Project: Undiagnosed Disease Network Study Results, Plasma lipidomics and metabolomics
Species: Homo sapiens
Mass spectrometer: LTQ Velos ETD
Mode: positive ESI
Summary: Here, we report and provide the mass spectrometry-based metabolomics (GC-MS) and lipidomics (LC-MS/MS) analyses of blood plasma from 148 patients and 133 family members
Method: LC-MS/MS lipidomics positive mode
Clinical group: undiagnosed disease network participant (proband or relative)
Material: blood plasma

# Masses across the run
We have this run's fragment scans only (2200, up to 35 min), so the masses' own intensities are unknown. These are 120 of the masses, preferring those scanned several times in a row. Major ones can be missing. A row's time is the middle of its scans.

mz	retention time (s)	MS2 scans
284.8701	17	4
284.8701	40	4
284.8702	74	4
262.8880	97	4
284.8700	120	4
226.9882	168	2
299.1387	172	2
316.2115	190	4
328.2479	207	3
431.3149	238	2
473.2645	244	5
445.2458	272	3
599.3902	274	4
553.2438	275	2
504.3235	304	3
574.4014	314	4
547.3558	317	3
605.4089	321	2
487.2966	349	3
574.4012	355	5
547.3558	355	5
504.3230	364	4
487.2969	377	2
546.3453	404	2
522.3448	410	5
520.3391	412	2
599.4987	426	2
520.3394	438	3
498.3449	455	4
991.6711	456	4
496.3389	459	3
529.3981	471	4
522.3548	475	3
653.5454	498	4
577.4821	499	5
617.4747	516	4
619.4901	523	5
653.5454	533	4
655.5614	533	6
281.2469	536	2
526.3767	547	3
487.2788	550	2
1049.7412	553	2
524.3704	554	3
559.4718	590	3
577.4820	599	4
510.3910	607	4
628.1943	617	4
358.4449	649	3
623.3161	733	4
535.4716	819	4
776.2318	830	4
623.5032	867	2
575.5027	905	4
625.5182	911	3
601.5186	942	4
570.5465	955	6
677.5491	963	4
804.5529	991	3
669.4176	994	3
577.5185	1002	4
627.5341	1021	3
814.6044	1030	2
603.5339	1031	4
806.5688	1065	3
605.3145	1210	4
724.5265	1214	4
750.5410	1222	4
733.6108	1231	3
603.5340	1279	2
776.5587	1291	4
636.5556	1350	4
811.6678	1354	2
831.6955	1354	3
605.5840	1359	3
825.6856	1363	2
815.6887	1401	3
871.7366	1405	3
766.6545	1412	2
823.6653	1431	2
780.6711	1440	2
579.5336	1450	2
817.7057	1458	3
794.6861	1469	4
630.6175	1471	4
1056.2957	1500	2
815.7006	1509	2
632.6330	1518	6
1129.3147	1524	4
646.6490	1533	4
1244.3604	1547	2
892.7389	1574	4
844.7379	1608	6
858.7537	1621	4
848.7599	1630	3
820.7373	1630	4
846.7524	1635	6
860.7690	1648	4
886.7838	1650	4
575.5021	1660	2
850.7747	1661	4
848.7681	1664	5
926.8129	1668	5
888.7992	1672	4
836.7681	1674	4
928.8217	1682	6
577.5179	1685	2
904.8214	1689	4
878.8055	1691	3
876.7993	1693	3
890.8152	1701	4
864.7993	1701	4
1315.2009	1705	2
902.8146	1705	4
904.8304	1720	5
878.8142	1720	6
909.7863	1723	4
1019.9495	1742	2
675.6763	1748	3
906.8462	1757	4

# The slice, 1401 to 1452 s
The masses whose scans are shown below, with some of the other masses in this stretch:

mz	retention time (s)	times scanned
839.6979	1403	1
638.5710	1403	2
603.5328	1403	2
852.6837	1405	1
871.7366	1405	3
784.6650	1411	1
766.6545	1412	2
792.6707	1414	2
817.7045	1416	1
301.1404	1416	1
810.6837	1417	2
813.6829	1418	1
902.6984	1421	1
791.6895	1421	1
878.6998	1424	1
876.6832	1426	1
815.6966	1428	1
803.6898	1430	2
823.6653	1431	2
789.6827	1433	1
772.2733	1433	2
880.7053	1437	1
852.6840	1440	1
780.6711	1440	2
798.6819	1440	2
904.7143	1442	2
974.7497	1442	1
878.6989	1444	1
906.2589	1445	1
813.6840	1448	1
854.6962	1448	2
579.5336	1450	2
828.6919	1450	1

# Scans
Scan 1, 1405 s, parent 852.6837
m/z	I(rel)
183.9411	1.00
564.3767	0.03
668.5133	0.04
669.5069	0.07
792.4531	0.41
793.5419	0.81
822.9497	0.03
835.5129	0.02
Ion formula probably C50H95NO7P+. This scan alone may not settle the call. Some main peaks are unassigned, so the spectrum may be mixed.

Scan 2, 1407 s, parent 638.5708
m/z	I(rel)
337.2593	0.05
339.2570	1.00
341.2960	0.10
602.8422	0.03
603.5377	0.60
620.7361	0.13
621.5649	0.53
The ion is C39H76NO5+. This scan alone may not settle the call.

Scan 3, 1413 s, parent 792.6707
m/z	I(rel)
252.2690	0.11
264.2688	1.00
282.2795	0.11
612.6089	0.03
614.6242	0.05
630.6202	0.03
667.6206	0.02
Probably HexCer 42:2;O2, C48H91NO8, as [M+H-H2O]+.
Annotated peaks: 252.2690 C17H34N+; 264.2688 C18H34N+; 282.2795 C18H36NO+; 614.6242 C42H80NO+

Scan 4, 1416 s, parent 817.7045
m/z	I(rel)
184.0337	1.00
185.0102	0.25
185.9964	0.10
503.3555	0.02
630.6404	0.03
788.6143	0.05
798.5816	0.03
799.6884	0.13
Ion formula probably C47H96N2O6P+. The selected precursor is its M+2 isotope peak.

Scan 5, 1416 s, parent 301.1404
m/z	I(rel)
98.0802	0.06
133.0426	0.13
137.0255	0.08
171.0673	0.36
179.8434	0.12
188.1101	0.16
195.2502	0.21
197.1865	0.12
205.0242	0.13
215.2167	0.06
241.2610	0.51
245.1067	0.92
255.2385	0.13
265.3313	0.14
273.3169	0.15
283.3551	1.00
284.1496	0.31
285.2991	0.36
The ion is C16H22NaO4+. This ion alone may not settle the call. Some main peaks are unassigned, so the spectrum may be mixed.

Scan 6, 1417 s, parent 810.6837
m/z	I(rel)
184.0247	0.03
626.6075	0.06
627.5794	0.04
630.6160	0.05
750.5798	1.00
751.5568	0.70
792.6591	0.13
Ion formula probably C48H92NO8+. This scan alone may not settle the call. Some main peaks are unassigned, so the spectrum may be mixed.

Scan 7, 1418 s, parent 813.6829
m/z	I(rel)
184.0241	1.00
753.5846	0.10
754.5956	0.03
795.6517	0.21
Ion formula probably C47H94N2O6P+. This scan alone may not settle the call.

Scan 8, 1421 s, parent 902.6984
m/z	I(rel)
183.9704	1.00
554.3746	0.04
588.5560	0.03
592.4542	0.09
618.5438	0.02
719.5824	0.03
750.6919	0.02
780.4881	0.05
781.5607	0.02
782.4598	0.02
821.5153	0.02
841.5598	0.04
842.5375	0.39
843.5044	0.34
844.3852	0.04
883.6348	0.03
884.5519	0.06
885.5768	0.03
Ion formula probably C54H97NO7P+. This scan alone may not settle the call. Some main peaks are unassigned, so the spectrum may be mixed.

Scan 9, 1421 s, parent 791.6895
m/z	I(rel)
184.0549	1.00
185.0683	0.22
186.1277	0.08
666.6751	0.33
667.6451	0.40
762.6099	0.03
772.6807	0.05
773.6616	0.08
Ion formula probably C45H94N2O6P+. The selected precursor is its M+2 isotope peak.

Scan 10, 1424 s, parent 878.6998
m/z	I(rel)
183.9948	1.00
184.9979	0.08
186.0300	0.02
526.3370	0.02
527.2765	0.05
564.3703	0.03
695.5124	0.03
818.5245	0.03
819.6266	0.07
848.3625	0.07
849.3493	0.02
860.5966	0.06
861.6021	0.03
C52H97NO7P+; most likely C52H96NO7P as [M+H]+. No structure assigned. Likely class: Glycerophospholipids. This scan alone may not settle the call.
Annotated peaks: 819.6266 C49H88O7P+ loss of C3H9N

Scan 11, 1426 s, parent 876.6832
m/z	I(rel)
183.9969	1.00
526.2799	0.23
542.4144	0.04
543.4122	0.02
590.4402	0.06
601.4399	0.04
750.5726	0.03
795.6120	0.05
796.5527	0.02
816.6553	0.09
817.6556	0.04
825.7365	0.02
Ion formula probably C52H95NO7P+. This scan alone may not settle the call. Some main peaks are unassigned, so the spectrum may be mixed.

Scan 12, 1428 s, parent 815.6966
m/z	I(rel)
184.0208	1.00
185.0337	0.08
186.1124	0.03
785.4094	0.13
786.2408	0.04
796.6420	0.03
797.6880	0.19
Ion formula probably C47H96N2O6P+. This scan alone may not settle the call. Some main peaks are unassigned, so the spectrum may be mixed.

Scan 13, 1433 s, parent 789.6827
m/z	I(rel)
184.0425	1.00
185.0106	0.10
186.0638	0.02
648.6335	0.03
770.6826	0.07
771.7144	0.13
Ion formula probably C45H94N2O6P+. This scan alone may not settle the call.

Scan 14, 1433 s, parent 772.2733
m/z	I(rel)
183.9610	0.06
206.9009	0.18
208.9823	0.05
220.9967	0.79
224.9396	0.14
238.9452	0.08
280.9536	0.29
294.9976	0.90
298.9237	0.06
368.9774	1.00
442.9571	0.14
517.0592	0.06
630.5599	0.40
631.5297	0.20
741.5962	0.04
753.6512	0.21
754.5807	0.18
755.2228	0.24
Reads as siloxane background ion. This scan alone may not settle the call.

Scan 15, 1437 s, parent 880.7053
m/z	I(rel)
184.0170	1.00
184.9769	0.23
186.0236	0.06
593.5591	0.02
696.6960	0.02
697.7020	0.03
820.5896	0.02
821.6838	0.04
Ion formula probably C52H97NO7P+. The selected precursor is its M+2 isotope peak.

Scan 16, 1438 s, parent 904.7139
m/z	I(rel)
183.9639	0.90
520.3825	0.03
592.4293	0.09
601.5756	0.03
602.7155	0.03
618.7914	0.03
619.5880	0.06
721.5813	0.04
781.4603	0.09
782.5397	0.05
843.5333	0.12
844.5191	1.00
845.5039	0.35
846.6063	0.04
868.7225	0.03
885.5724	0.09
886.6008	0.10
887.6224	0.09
Ion formula probably C54H99NO7P+. This scan alone may not settle the call.

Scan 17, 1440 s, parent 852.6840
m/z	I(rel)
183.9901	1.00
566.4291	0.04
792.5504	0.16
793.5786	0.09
Ion formula probably C50H95NO7P+. This scan alone may not settle the call. Some main peaks are unassigned, so the spectrum may be mixed.

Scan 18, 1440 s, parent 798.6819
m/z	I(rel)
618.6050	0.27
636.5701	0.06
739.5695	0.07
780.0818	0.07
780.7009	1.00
The ion is C47H92NO8+. This scan alone may not settle the call. Some main peaks are unassigned, so the spectrum may be mixed.

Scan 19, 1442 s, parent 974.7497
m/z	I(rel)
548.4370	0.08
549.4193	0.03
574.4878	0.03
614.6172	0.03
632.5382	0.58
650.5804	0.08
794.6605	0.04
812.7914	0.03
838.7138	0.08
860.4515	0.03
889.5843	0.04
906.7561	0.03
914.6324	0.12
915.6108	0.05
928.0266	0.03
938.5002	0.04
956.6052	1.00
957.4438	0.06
Ion formula probably C54H104NO13+. This scan alone may not settle the call. Some main peaks are unassigned, so the spectrum may be mixed.

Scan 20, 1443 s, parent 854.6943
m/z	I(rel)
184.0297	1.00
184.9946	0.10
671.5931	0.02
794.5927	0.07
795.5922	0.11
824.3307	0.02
Ion formula probably C50H97NO7P+. This scan alone may not settle the call.

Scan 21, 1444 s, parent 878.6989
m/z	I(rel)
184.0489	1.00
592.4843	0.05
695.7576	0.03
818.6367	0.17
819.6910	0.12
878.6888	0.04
Ion formula probably C52H97NO7P+. This scan alone may not settle the call.
Annotated peaks: 592.4843 C36H67NO3P+

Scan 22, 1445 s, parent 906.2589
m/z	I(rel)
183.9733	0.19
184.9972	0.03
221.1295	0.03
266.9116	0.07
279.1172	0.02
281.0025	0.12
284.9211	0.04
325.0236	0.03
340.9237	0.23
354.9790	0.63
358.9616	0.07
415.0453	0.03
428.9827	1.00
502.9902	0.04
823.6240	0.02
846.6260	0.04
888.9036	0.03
Reads as siloxane background ion. This scan alone may not settle the call.

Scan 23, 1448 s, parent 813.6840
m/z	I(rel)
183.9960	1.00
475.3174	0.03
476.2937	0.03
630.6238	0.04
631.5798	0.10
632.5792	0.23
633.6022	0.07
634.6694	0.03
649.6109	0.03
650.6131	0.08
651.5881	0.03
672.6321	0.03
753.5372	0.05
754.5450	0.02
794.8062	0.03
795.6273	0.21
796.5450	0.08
Ion formula probably C47H94N2O6P+. This scan alone may not settle the call.

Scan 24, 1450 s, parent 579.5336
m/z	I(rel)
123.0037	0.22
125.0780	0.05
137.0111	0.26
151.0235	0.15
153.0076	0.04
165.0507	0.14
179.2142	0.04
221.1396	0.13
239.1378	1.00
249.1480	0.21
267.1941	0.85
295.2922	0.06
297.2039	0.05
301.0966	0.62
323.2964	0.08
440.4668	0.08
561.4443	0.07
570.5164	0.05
The ion is C37H71O4+. This scan alone may not settle the call. Some main peaks are unassigned, so the spectrum may be mixed.

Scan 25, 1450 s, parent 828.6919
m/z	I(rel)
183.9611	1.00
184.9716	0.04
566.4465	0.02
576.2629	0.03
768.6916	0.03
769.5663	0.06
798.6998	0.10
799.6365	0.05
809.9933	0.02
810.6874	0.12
Ion formula probably C48H94NO9+. Some main peaks are unassigned, so the spectrum may be mixed.

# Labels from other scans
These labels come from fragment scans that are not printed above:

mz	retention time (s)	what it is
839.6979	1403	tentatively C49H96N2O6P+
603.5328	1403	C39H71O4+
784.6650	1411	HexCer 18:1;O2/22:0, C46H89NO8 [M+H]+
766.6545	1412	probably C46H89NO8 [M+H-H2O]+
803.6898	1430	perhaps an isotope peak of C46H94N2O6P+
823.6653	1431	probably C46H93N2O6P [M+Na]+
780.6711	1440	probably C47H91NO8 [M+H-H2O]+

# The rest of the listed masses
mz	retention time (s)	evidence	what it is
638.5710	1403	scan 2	probably C39H76NO5+
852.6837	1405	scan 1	tentatively C50H95NO7P+ (the spectrum may be mixed)
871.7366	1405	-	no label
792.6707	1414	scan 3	likely HexCer 42:2;O2, C48H91NO8 [M+H-H2O]+
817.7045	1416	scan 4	perhaps an isotope peak of C47H96N2O6P+
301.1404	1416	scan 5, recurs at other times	probably C16H22NaO4+ (the spectrum may be mixed) (perhaps background, or a peak's tail)
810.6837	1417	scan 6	tentatively C48H92NO8+ (the spectrum may be mixed)
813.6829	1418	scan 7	tentatively C47H94N2O6P+
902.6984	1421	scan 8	tentatively C54H97NO7P+ (the spectrum may be mixed)
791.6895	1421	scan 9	perhaps an isotope peak of C45H94N2O6P+
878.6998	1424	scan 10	probably C52H96NO7P [M+H]+
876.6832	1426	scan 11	tentatively C52H95NO7P+ (the spectrum may be mixed)
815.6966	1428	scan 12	tentatively C47H96N2O6P+ (the spectrum may be mixed)
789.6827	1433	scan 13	tentatively C45H94N2O6P+
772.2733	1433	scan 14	probably a siloxane background ion
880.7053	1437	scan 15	perhaps an isotope peak of C52H97NO7P+
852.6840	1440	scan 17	tentatively C50H95NO7P+ (the spectrum may be mixed)
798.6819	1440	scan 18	probably C47H92NO8+ (the spectrum may be mixed)
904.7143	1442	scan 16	tentatively C54H99NO7P+
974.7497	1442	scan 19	tentatively C54H104NO13+ (the spectrum may be mixed)
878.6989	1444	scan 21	tentatively C52H97NO7P+
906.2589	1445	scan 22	probably a siloxane background ion
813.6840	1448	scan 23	tentatively C47H94N2O6P+
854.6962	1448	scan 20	tentatively C50H97NO7P+
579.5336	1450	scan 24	probably C37H71O4+ (the spectrum may be mixed)
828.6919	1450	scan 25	tentatively C48H94NO9+ (the spectrum may be mixed)